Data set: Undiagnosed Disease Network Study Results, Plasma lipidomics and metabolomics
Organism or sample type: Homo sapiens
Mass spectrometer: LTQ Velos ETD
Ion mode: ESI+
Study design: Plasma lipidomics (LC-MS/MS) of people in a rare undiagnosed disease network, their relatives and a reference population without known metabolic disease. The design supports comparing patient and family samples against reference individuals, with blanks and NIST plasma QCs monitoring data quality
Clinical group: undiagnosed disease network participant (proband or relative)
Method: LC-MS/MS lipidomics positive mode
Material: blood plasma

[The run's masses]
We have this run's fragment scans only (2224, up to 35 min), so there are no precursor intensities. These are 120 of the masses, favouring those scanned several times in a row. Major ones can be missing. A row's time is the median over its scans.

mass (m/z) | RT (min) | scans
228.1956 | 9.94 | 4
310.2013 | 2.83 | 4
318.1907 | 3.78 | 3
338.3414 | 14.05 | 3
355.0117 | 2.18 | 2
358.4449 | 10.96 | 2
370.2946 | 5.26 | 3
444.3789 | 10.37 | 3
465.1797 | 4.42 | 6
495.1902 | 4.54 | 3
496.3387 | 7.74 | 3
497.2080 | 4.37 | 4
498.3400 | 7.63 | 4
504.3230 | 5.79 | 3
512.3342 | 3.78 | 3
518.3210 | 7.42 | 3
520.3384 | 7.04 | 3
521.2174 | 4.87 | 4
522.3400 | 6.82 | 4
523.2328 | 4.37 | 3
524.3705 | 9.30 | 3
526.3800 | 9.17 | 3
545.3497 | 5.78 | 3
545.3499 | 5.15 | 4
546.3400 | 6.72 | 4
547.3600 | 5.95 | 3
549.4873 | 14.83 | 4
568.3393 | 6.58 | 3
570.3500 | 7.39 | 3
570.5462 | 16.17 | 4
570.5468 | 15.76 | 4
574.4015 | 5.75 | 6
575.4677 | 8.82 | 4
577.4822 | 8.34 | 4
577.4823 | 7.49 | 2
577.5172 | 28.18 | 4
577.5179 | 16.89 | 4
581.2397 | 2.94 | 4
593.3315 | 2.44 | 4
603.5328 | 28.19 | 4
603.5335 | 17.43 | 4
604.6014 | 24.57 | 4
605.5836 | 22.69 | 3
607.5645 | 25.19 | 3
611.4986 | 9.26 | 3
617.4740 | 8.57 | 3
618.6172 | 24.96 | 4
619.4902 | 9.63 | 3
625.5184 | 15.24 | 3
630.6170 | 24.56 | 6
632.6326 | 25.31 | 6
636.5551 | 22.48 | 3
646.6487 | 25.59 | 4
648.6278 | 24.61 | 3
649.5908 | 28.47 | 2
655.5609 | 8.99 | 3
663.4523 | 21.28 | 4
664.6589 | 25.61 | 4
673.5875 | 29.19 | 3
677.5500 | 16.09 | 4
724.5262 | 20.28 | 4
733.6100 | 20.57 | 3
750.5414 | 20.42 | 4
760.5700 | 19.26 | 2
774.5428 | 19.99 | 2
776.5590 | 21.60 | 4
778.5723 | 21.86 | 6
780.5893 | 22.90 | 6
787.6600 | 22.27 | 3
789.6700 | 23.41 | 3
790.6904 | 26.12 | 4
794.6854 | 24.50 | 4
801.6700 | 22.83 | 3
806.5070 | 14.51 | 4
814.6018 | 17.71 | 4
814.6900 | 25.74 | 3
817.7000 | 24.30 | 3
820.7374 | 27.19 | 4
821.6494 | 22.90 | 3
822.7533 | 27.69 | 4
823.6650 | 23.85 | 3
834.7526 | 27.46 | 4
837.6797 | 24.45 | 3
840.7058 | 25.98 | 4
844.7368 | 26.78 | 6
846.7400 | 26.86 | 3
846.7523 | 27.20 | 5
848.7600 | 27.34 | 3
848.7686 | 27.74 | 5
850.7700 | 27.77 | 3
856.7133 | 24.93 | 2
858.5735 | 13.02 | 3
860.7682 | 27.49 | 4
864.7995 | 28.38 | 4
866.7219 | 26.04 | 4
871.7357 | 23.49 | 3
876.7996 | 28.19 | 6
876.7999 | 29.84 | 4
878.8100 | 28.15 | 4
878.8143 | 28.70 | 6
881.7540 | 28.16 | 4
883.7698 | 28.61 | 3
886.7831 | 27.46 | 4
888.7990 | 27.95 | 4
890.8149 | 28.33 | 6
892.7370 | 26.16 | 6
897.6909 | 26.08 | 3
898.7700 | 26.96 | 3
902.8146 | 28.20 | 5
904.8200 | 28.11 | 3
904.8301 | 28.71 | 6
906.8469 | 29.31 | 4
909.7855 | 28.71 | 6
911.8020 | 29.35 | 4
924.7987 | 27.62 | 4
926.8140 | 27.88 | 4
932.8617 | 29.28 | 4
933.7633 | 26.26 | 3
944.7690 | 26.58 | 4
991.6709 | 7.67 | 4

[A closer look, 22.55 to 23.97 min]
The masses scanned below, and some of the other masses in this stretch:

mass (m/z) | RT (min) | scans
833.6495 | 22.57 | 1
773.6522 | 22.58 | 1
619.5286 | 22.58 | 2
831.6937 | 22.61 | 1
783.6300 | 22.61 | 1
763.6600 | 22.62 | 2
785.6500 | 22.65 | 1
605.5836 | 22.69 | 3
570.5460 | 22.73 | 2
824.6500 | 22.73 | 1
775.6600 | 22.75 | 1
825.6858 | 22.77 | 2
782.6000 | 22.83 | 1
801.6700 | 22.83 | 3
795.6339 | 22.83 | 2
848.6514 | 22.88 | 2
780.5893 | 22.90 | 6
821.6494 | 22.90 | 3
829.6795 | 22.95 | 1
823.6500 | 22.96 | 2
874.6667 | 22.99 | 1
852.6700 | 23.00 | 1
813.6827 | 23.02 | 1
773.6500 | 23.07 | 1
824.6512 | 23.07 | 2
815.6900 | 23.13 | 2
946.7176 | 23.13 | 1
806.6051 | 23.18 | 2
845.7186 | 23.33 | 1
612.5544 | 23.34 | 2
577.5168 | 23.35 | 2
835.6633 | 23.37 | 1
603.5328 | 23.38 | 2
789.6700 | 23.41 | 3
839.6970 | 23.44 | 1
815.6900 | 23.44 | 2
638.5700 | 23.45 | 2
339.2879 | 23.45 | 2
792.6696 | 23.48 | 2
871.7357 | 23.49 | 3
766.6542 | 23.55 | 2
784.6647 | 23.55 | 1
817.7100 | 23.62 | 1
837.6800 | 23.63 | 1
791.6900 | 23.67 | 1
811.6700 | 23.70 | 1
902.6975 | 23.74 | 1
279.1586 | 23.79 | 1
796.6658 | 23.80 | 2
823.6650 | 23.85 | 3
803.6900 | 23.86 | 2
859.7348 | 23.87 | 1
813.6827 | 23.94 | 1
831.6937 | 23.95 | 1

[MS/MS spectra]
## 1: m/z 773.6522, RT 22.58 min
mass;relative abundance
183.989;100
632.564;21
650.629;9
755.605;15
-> Best ion formula, uncertain: C44H90N2O6P+. This scan alone may not settle the call.

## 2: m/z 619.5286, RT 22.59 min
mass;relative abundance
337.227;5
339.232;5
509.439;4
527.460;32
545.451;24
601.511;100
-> Best ion formula, uncertain: C39H71O5+.

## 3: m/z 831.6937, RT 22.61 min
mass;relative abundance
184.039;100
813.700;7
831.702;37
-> Best ion formula, uncertain: C47H96N2O7P+. This ion alone may not settle the call. (p = 0.80).
Peak formulas, by exact mass: 831.702 C47H96N2O7P+ precursor; 184.039 C11H6NO2+

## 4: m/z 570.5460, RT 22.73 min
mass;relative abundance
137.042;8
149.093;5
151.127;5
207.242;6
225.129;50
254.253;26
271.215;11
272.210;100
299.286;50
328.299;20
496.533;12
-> Best ion formula, uncertain: C35H72NO4+. This scan alone may not settle the call.

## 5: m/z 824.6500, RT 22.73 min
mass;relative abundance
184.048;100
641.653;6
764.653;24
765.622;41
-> Ion formula C48H91NO7P+; adduct and structure open. This scan alone may not settle the call.

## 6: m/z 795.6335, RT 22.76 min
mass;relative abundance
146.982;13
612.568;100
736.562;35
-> Ion C44H89N2NaO6P+, likely [M+Na]+ of C44H89N2O6P; structure open. (p = 0.76). Likely class: Sphingolipids.
Peak formulas, by exact mass: 736.562 C41H80NNaO6P+ (C3H9N lost); 612.568 C39H75NNaO2+; 146.982 C2H5NaO4P+

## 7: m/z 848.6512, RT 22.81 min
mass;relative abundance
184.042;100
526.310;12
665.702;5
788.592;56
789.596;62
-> Best ion formula, uncertain: C50H91NO7P+. This scan alone may not settle the call.

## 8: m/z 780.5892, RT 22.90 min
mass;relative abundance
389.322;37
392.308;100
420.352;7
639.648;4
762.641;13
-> Best ion formula, uncertain: C45H83NO7P+. This scan alone may not settle the call. (p = 0.71).
Peak formulas, by exact mass: 389.322 C29H41+

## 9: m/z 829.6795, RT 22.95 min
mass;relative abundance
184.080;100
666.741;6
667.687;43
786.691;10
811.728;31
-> Best ion formula, uncertain: C47H94N2O7P+. This scan alone may not settle the call.

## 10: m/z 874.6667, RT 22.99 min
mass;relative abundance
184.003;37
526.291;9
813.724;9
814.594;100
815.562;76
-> Best ion formula, uncertain: C52H93NO7P+. This scan alone may not settle the call.

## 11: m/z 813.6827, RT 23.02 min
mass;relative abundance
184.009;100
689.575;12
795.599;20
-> Ion formula C47H94N2O6P+; adduct and structure open. This scan alone may not settle the call. Much of the strong signal is not assigned to this ion.

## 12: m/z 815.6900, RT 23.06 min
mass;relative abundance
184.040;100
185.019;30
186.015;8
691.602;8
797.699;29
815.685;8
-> Tentatively the lipid SM 42:2;O2 (C47H93N2O6P, [M+H]+). The selected precursor is its M+2 isotope peak. (p = 0.56)

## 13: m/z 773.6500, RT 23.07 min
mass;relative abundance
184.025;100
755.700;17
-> Best ion formula, uncertain: C44H90N2O6P+. This scan alone may not settle the call.

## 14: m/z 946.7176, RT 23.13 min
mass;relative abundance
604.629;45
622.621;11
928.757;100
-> Ion formula C52H100NO13+; adduct and structure open. This scan alone may not settle the call. Much of the strong signal is not assigned to this ion.

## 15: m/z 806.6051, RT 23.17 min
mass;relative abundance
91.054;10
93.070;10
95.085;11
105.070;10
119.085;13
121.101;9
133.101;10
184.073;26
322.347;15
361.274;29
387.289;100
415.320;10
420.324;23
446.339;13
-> Ion formula C47H85NO7P+; adduct and structure open. (p = 0.99). Likely class: Glycerophospholipids.
Peak formulas, by exact mass: 446.339 C24H49NO4P+; 420.324 C22H47NO4P+; 415.320 C27H43O3+; 387.289 C25H39O3+; 361.274 C23H37O3+; 322.347 C22H44N+; 184.073 C5H15NO4P+; 133.101 C10H13+; 121.101 C9H13+; 119.085 C9H11+; 105.070 C8H9+; 95.085 C7H11+; 93.070 C7H9+; 91.054 C7H7+

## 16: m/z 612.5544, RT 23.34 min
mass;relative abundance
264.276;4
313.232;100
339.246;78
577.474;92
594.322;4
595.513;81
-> Ion formula C37H74NO5+; adduct and structure open. Much of the strong signal is not assigned to this ion.

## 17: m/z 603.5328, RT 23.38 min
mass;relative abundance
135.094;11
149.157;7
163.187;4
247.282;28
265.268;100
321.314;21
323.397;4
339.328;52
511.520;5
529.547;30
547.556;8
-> Ion formula C39H71O4+; adduct and structure open. This scan alone may not settle the call.

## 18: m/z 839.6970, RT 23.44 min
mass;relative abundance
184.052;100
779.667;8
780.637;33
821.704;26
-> Probably SM 44:3;O2, C49H95N2O6P, as [M+H]+. This scan alone may not settle the call. (p = 0.74).
Peak formulas, by exact mass: 780.637 C47H89O6P+•; 779.667 C48H92O5P+ (CH4N2O lost)

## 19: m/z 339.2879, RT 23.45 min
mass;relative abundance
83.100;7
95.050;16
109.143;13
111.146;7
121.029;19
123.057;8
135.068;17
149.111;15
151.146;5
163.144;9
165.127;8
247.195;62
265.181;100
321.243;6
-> Ion formula C21H39O3+; adduct and structure open. This scan alone may not settle the call. Much of the strong signal is not assigned to this ion.

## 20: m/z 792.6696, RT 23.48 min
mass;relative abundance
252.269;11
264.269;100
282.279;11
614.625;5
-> Probably HexCer 42:2;O2, C48H91NO8, as [M+H-H2O]+. (p = 0.82).
Peak formulas, by exact mass: 614.625 C42H80NO+; 282.279 C18H36NO+; 264.269 C18H34N+; 252.269 C17H34N+

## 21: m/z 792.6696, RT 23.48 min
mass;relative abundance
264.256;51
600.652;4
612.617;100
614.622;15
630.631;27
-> Best ion formula, uncertain: C48H90NO7+.

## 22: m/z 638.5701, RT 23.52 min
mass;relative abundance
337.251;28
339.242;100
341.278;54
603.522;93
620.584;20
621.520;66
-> Best ion formula, uncertain: C39H76NO5+. This scan alone may not settle the call.

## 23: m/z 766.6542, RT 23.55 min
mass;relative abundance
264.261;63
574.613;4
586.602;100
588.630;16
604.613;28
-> Ion C46H88NO7+, likely [M+H-H2O]+ of C46H89NO8; structure open. This scan alone may not settle the call. (p = 0.92)

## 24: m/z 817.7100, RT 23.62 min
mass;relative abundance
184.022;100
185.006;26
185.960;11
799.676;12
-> Best ion formula, uncertain: C47H98N2O6P+. This scan alone may not settle the call.

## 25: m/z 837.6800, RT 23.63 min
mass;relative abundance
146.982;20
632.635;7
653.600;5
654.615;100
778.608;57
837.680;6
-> Probably SM 42:1;O2, C47H95N2O6P, as [M+Na]+. (p = 0.87).
Peak formulas, by exact mass: 837.680 C47H95N2NaO6P+ precursor; 778.608 C44H86NNaO6P+ (C3H9N lost); 632.635 C42H82NO2+; 146.982 C2H5NaO4P+

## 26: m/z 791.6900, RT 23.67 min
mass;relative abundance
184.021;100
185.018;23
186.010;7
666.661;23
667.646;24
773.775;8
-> Best ion formula, uncertain: C45H94N2O6P+. The selected precursor is its M+2 isotope peak.

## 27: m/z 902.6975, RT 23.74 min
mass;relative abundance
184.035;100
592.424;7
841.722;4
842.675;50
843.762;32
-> Best ion formula, uncertain: C54H97NO7P+. This scan alone may not settle the call.

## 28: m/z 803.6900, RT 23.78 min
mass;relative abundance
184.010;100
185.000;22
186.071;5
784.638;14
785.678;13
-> Best ion formula, uncertain: C46H94N2O6P+. The selected precursor is its M+2 isotope peak.

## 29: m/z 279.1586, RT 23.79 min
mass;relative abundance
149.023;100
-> Ion C16H23O4+, likely [M+H]+ of C16H22O4; structure open. (p = 0.87). Likely class: Benzene and substituted derivatives.
Peak formulas, by exact mass: 149.023 C8H5O3+
Structure candidates for C16H22O4 [M+H]+, most likely first: Diisobutyl phthalate, CC(C)COC(=O)c1ccccc1C(=O)OCC(C)C, p=0.29; Dibutyl phthalate, CCCCOC(=O)c1ccccc1C(=O)OCCCC, p=0.07; Octyl hydrogen phthalate, CCCCCCCCOC(=O)c1ccccc1C(=O)O, p=0.05; MEHP, CCCCC(CC)COC(=O)c1ccccc1C(=O)O, p=0.05; other, p=0.54

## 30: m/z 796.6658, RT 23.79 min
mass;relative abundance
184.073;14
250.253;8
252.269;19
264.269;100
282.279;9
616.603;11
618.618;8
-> The fragments point to hexosylceramide: HexCer 18:1;O2/23:1, C47H89NO8, [M+H]+.
Peak formulas, by exact mass: 618.618 C41H80NO2+; 616.603 C41H78NO2+; 282.279 C18H36NO+; 264.269 C18H34N+; 252.269 C17H34N+; 250.253 C17H32N+

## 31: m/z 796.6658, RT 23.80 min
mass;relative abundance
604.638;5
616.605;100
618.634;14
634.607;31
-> Probably HexCer 41:2;O2, C47H89NO8, as [M+H]+. (p = 0.82).
Peak formulas, by exact mass: 634.607 C45H78O+•; 616.605 C41H78NO2+; 604.638 C41H82NO+

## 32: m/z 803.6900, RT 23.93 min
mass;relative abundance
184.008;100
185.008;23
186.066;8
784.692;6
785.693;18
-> Best ion formula, uncertain: C46H94N2O6P+. The selected precursor is its M+2 isotope peak.

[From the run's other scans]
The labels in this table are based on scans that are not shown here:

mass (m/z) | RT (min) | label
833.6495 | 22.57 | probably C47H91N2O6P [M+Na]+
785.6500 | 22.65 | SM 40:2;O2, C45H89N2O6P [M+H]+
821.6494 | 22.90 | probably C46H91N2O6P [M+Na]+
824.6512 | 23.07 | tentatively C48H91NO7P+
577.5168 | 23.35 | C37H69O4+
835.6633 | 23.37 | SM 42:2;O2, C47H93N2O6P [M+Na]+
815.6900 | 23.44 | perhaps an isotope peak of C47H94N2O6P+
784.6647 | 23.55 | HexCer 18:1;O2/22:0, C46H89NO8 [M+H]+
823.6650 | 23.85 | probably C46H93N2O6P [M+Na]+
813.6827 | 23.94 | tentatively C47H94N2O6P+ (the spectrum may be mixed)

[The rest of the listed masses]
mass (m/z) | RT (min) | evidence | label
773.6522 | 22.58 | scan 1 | tentatively C44H90N2O6P+
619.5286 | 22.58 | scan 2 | tentatively C39H71O5+
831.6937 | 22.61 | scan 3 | tentatively C47H96N2O7P+
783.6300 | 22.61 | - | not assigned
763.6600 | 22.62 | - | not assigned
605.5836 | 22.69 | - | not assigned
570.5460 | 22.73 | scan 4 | tentatively C35H72NO4+
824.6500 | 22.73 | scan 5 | probably C48H91NO7P+
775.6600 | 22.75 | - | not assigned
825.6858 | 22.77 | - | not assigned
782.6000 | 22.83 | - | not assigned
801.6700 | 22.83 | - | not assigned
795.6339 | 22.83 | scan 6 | probably C44H89N2O6P [M+Na]+
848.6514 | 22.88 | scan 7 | tentatively C50H91NO7P+
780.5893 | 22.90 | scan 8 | tentatively C45H83NO7P+
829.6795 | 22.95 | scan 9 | tentatively C47H94N2O7P+
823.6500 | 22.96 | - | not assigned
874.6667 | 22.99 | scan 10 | tentatively C52H93NO7P+
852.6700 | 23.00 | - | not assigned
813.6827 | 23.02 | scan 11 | probably C47H94N2O6P+ (the spectrum may be mixed)
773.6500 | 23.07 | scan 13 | tentatively C44H90N2O6P+
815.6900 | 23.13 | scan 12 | perhaps an isotope peak of C47H94N2O6P+
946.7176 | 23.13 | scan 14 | probably C52H100NO13+ (the spectrum may be mixed)
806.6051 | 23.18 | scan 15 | C47H85NO7P+
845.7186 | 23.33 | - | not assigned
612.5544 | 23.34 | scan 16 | probably C37H74NO5+ (the spectrum may be mixed)
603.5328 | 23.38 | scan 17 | probably C39H71O4+
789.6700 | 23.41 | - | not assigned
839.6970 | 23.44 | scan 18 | likely SM 44:3;O2, C49H95N2O6P [M+H]+
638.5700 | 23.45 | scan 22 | tentatively C39H76NO5+
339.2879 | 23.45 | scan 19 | probably C21H39O3+ (the spectrum may be mixed)
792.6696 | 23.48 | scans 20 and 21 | likely HexCer 42:2;O2, C48H91NO8 [M+H-H2O]+
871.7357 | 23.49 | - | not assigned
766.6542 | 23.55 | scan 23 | probably C46H89NO8 [M+H-H2O]+
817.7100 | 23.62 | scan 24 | tentatively C47H98N2O6P+
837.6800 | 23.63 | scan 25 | likely SM 42:1;O2, C47H95N2O6P [M+Na]+
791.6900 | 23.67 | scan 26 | perhaps an isotope peak of C45H94N2O6P+
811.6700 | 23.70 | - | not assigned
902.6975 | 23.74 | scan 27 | tentatively C54H97NO7P+
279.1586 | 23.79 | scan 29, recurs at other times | probably C16H22O4 [M+H]+ (perhaps background, or a peak's tail)
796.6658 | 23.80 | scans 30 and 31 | HexCer 18:1;O2/23:1, C47H89NO8 [M+H]+
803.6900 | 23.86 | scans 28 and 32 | perhaps an isotope peak of C46H94N2O6P+
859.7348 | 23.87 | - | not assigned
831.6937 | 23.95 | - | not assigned